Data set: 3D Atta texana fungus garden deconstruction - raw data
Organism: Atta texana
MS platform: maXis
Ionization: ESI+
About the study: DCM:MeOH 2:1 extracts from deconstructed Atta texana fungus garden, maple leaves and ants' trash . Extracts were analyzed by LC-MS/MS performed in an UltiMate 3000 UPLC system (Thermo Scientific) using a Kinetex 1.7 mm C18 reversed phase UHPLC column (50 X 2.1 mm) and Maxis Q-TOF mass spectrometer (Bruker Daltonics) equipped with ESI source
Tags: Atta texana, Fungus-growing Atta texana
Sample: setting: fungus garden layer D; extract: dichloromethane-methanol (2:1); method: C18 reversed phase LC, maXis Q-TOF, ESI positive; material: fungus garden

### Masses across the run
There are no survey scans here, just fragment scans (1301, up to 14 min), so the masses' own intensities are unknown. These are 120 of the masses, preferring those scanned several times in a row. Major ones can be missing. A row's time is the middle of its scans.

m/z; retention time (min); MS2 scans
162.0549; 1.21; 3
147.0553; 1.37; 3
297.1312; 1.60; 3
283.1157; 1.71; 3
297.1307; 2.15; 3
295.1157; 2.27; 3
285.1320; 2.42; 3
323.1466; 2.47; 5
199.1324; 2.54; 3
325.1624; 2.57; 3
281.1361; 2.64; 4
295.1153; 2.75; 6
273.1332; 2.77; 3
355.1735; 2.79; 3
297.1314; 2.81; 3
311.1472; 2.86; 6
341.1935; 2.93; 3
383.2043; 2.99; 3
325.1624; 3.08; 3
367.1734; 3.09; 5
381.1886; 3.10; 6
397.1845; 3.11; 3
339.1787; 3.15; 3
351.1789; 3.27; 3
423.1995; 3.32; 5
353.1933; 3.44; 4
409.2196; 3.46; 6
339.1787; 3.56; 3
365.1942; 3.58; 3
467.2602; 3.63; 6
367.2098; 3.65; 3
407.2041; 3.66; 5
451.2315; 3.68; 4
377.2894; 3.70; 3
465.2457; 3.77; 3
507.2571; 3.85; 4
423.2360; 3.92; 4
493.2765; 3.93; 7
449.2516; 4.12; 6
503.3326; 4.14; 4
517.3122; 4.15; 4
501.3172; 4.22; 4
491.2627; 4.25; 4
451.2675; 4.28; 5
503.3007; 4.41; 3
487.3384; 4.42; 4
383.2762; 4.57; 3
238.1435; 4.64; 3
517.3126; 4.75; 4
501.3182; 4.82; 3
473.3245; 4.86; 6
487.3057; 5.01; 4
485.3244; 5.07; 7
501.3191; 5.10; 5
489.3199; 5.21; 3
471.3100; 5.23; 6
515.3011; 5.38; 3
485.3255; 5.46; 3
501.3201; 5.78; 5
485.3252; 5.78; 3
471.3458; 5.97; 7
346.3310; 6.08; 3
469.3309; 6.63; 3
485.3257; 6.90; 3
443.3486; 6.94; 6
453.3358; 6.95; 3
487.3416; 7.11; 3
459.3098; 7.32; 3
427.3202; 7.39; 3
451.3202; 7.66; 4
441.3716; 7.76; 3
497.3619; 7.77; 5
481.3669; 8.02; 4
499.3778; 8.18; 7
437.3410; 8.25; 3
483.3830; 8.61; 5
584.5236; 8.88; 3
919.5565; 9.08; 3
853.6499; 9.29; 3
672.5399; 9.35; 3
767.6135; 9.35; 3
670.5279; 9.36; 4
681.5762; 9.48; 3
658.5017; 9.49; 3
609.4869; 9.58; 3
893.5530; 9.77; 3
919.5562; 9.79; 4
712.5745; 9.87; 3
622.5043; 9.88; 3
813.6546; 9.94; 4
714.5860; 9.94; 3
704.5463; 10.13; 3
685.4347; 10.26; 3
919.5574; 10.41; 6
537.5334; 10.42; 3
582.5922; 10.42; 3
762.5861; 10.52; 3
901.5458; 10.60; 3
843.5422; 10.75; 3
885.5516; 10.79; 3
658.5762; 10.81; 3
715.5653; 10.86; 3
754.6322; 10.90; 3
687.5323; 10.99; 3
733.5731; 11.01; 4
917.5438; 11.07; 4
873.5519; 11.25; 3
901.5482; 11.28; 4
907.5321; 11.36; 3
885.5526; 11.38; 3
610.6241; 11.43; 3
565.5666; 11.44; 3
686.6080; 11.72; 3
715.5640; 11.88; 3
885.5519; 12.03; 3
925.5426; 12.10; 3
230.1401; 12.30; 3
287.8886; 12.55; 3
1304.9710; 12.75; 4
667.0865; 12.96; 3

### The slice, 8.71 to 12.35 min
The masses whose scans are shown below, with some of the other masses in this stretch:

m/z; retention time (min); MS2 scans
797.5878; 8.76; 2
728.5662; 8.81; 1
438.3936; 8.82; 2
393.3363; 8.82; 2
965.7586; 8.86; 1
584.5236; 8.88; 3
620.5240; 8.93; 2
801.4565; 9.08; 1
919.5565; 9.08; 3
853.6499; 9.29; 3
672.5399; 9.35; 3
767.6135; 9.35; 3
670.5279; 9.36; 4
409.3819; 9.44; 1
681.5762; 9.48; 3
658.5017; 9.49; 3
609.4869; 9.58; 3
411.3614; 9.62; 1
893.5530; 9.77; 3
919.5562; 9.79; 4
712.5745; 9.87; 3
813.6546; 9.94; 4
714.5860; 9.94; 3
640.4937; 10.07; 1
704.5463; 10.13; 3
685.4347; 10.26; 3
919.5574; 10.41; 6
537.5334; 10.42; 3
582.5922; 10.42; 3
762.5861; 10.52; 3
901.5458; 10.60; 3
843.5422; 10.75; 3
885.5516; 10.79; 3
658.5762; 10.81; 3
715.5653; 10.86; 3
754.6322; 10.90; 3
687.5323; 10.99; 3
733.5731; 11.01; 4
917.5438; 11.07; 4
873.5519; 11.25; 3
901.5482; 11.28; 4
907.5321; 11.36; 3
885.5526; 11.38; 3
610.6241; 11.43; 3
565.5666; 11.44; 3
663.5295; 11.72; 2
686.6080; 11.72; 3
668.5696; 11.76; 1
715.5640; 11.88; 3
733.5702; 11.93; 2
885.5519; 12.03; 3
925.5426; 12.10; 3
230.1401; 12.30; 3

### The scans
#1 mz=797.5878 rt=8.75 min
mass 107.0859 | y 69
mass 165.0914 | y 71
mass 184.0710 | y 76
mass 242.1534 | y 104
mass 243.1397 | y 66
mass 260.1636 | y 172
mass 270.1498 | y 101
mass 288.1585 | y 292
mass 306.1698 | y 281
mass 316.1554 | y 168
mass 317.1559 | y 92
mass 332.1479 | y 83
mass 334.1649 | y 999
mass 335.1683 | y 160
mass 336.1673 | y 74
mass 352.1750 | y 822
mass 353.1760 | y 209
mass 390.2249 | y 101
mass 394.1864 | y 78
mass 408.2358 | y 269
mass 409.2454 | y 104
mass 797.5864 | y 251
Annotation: Fragments with one fitting formula: 165.0914 C10H13O2+, 107.0859 C8H11+. No formula scored well. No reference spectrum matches.

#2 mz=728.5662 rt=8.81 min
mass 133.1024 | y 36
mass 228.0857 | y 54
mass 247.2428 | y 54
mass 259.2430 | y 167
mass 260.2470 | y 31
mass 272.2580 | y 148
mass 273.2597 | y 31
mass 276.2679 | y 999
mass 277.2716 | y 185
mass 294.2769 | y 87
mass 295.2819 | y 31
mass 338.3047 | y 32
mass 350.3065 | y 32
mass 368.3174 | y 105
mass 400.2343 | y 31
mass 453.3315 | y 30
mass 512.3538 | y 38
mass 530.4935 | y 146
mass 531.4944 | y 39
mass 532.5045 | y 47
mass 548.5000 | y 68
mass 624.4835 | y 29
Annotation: Fragment formulas: 276.2679 C19H34N+, 272.2580 C16H34NO2+, 259.2430 C19H31+. [M+H]+ of HexCer 35:2;O3, C41H77NO9. (p = 0.94)

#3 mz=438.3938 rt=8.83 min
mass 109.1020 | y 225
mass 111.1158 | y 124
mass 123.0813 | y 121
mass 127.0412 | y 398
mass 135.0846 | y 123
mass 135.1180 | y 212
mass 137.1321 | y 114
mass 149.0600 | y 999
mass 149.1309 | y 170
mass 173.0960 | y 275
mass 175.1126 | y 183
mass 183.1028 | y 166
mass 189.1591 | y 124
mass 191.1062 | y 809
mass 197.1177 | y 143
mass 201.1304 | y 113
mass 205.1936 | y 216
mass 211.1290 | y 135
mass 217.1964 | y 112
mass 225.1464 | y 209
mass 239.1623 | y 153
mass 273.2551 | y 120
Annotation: Best ion formula, uncertain: C27H52NO3+. This scan alone may not settle the call. (p = 0.81)

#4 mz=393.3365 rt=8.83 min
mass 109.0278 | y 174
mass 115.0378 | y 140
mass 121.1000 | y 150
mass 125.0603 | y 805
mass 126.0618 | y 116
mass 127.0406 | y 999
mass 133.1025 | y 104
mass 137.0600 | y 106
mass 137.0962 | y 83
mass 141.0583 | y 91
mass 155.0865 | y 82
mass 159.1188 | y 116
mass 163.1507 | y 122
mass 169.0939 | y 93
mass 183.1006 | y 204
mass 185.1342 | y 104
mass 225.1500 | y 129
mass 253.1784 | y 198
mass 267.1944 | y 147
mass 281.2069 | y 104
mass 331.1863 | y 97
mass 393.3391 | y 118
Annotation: Best ion formula, uncertain: C25H45O3+. This scan alone may not settle the call.

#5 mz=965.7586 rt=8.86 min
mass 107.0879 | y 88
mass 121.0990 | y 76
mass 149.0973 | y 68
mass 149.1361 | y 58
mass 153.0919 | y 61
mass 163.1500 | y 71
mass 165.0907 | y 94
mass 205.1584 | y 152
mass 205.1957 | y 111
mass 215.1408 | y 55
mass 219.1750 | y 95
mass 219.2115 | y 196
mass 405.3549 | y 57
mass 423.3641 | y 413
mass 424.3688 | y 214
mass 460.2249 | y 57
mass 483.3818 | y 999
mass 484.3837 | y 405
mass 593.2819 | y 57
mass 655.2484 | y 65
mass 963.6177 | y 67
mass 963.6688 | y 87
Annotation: Likely formula C32H50O3 ([2M+H]+, ion C64H101O6+). (p = 0.88) Class: Prenol lipids. This ion alone may not settle the call.

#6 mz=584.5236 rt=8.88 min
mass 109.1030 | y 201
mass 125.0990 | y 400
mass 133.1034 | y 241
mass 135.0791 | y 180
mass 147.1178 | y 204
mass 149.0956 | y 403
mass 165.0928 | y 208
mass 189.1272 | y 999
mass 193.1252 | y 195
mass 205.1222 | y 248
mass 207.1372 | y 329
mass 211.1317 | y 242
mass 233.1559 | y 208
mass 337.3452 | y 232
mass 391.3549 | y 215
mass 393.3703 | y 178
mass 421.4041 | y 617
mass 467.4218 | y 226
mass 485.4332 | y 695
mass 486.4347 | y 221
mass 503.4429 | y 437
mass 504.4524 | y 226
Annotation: Assigned product ions: 485.4332 C33H57O2+, 421.4041 C28H53O2+, 189.1272 C13H17O+. Best ion formula, uncertain: C35H70NO5+. (p = 0.80)

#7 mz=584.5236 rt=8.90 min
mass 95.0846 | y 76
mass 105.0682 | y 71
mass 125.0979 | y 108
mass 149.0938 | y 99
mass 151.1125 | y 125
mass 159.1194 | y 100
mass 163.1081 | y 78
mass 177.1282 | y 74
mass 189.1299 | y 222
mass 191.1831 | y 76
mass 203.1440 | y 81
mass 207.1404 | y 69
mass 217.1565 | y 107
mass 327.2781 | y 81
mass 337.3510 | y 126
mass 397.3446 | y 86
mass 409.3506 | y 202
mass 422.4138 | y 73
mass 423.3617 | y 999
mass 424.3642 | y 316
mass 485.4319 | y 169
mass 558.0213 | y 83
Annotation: Assigned ions: 177.1282 C12H17O+, 151.1125 C10H15O+, 95.0846 C7H11+. Best ion formula, uncertain: C35H70NO5+. Much of the strong signal is not assigned to this ion.

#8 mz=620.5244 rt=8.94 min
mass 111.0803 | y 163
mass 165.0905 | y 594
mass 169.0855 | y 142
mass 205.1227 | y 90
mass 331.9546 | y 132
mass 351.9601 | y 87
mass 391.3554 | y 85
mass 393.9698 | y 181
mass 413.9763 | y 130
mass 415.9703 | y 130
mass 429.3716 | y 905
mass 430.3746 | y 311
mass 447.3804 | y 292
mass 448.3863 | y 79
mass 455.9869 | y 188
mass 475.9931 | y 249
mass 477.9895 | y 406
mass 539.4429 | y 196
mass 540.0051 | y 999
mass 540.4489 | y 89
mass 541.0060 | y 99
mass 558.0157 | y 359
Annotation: Fragment formulas: 539.4429 C36H59O3+, 429.3716 C29H49O2+, 165.0905 C10H13O2+, 111.0803 C7H11O+. Likely formula C38H66O5 ([M+NH4]+, ion C38H70NO5+). Much of the strong signal is not assigned to this ion.

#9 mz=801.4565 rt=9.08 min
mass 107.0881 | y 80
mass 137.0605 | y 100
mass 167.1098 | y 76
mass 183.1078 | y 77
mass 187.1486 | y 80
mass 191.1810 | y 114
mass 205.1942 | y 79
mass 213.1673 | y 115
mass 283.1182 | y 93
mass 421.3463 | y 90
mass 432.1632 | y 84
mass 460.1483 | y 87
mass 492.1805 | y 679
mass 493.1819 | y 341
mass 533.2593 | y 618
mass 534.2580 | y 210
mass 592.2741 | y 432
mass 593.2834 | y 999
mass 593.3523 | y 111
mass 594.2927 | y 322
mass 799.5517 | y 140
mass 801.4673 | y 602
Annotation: No formula scored well. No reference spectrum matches.

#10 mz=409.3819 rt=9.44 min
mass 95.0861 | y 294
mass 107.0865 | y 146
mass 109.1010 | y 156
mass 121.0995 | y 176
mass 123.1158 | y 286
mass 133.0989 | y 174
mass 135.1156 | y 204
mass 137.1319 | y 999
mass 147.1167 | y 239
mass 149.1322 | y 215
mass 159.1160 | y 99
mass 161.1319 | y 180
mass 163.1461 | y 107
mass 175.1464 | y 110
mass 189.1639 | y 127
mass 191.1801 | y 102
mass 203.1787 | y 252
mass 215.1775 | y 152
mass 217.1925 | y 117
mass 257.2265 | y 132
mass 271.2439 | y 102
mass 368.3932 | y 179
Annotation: Fragment formulas: 137.1319 C10H17+, 123.1158 C9H15+, 95.0861 C7H11+. The ion is C30H49+. (p = 0.96)

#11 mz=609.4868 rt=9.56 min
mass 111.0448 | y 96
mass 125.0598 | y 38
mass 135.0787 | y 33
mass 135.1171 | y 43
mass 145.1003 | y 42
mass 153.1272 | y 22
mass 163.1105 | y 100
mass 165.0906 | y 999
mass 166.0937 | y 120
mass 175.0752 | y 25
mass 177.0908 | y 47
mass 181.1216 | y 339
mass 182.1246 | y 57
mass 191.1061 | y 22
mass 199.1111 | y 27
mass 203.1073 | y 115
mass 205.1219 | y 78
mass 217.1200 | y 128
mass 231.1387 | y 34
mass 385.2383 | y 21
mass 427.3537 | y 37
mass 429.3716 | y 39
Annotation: Assigned ions: 203.1073 C13H15O2+, 181.1216 C11H17O2+, 165.0906 C10H13O2+. The ion is C40H65O4+. (p = 0.92)

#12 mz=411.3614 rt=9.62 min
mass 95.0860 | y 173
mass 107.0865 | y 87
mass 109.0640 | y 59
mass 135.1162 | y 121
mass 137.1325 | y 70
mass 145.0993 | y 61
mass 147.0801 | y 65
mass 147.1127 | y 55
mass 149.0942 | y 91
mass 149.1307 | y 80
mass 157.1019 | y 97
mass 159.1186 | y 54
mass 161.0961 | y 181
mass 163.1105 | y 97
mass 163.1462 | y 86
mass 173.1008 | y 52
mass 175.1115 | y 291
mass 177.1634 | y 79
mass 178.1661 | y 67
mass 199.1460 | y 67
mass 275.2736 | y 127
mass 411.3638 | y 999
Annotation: Peaks explained: 175.1115 C12H15O+, 161.0961 C11H13O+, 95.0860 C7H11+. The ion is C29H47O+. (p = 0.98) Class: Steroids and steroid derivatives.

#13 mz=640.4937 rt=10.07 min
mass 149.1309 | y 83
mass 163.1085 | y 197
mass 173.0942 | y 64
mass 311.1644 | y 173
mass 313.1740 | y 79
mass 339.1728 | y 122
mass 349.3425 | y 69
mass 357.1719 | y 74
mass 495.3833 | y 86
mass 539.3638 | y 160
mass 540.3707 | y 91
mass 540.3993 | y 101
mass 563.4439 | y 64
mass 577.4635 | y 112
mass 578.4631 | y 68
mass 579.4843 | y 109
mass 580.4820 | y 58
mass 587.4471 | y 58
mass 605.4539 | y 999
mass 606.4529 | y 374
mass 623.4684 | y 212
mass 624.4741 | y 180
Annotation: Assigned product ions: 623.4684 C40H63O5+, 606.4529 C39H60NO4+, 605.4539 C40H61O4+, 311.1644 C20H23O3+. The ion is C40H66NO5+. (p = 0.91)

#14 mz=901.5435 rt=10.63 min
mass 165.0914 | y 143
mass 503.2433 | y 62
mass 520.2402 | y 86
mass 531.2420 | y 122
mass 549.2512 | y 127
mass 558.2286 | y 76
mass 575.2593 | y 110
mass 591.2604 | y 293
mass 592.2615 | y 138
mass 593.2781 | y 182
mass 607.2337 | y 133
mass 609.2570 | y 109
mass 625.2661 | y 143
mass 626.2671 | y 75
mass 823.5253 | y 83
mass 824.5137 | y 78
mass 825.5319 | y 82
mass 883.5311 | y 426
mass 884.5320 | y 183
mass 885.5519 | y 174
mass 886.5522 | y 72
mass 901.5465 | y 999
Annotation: Neutral losses: H2O to 883.5311. Best ion formula, uncertain: C55H73N4O7+. This scan alone may not settle the call. (p = 0.69)

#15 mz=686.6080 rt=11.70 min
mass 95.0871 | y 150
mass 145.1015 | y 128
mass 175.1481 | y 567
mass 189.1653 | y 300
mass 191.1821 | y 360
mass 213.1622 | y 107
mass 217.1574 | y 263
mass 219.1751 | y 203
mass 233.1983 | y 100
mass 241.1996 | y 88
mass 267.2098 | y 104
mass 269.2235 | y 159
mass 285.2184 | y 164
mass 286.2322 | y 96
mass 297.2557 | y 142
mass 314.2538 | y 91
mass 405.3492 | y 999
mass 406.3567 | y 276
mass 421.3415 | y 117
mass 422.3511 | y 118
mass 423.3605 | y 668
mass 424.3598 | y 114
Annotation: Fragment formulas: 217.1574 C15H21O+, 175.1481 C13H19+. Likely formula C44H76O4 ([M+NH4]+, ion C44H80NO4+). Much of the strong signal is not assigned to this ion.

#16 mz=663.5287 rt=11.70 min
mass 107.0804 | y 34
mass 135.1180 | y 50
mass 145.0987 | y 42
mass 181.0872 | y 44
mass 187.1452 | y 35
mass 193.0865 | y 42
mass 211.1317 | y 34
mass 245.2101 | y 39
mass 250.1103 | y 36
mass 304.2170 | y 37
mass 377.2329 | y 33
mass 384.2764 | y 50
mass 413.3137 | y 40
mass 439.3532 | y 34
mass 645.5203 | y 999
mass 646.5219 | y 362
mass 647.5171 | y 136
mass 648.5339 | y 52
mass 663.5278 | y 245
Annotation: Reads as inorganic or metal-containing ion. This scan alone may not settle the call. (p = 0.78)

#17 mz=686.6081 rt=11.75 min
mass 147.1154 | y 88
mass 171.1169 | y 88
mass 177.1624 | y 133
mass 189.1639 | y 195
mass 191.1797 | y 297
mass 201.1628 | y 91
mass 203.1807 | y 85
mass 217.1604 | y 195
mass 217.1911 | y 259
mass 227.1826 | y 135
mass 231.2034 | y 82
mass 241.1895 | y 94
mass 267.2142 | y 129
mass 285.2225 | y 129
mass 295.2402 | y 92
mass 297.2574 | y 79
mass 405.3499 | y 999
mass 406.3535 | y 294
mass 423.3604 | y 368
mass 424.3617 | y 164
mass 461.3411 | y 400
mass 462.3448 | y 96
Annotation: Assigned ions: 295.2402 C22H31+, 285.2225 C20H29O+, 201.1628 C15H21+, 191.1797 C14H23+, 189.1639 C14H21+, 171.1169 C13H15+. Likely formula C44H76O4 ([M+NH4]+, ion C44H80NO4+). Much of the strong signal is not assigned to this ion.

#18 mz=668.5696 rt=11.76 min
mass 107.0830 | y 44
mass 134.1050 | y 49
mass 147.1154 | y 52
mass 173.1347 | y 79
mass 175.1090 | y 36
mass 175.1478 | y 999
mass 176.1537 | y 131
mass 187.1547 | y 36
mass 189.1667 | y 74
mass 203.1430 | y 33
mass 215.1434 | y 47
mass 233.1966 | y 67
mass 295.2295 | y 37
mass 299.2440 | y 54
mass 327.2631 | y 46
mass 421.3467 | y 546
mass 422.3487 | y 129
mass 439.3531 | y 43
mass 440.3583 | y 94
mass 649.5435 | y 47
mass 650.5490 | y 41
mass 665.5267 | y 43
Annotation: Best ion formula, uncertain: C44H75O4+. What was isolated is the M+1 isotope of that ion. (p = 0.84)

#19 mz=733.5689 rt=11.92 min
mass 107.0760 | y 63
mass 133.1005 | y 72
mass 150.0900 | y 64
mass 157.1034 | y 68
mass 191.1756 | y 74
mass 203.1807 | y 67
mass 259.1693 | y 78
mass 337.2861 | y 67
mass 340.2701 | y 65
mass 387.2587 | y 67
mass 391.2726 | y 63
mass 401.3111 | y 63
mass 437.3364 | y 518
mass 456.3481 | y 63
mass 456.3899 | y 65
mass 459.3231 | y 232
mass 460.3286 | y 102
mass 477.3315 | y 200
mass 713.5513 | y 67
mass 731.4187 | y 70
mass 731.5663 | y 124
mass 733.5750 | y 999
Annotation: No formula scored well. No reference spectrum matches.

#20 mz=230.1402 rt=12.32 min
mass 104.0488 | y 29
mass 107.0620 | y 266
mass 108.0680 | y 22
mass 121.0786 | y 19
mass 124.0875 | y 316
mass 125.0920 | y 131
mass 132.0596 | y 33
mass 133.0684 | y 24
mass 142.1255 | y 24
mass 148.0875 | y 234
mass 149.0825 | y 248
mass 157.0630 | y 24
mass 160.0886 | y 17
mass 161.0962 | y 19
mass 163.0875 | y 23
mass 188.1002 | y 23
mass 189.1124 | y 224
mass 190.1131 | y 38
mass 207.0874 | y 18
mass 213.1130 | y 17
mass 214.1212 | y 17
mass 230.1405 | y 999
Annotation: Assigned product ions: 149.0825 C7H9N4+, 148.0875 C8H10N3+, 124.0875 C6H10N3+. The ion is C12H16N5+. (p = 1.00) Class: Diazines.

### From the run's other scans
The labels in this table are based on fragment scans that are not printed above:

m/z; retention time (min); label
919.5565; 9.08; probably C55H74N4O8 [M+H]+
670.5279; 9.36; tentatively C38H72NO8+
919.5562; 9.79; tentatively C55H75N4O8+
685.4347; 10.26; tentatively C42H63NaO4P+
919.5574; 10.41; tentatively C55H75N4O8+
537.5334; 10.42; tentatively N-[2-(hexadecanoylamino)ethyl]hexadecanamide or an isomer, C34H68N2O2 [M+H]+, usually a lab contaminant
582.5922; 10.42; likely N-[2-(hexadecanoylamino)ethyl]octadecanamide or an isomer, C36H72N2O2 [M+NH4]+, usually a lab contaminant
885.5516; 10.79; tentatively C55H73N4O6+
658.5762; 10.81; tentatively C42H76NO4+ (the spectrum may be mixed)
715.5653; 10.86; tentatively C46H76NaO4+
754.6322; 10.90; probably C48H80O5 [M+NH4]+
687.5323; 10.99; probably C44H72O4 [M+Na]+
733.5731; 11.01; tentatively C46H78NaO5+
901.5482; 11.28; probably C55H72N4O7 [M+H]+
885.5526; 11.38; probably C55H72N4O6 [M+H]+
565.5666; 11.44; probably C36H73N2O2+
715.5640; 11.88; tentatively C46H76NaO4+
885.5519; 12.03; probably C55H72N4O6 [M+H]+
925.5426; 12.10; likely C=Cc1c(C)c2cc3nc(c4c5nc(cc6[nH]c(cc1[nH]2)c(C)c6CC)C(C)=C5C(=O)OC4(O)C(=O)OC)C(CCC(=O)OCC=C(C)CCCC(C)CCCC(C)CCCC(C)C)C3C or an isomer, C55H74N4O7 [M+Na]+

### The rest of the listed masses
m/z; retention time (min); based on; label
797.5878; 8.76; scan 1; unlabelled
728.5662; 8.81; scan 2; HexCer 35:2;O3, C41H77NO9 [M+H]+
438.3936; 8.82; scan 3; tentatively C27H52NO3+
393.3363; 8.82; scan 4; tentatively C25H45O3+
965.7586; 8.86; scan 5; probably C32H50O3 [2M+H]+
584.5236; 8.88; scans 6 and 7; tentatively C35H70NO5+
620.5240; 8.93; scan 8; probably C38H66O5 [M+NH4]+ (the spectrum may be mixed)
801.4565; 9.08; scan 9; unlabelled
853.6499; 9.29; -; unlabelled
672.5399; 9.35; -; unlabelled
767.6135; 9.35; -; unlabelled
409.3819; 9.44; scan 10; C30H49+
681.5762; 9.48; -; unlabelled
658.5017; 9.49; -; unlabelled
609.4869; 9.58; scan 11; C40H65O4+
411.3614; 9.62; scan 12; C29H47O+
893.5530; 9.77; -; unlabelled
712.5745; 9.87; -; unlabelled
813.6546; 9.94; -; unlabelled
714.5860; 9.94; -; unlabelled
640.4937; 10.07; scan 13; C40H66NO5+
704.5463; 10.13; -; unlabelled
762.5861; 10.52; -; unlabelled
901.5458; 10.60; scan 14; tentatively C55H73N4O7+
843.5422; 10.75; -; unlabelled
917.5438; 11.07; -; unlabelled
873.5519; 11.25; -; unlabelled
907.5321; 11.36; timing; probably [M+Na]+ of the molecule that gives 885.5526 (C55H72N4O6)
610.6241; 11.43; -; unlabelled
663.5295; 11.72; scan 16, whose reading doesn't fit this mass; unlabelled
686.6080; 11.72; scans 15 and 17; probably C44H76O4 [M+NH4]+ (the spectrum may be mixed)
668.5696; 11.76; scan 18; perhaps an isotope peak of C44H75O4+
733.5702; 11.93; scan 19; unlabelled
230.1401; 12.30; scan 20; C12H16N5+

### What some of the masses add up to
- At 11.38 min, 2 masses probably come from one molecule, C55H72N4O6: 885.5526 [M+H]+ and 907.5321 [M+Na]+.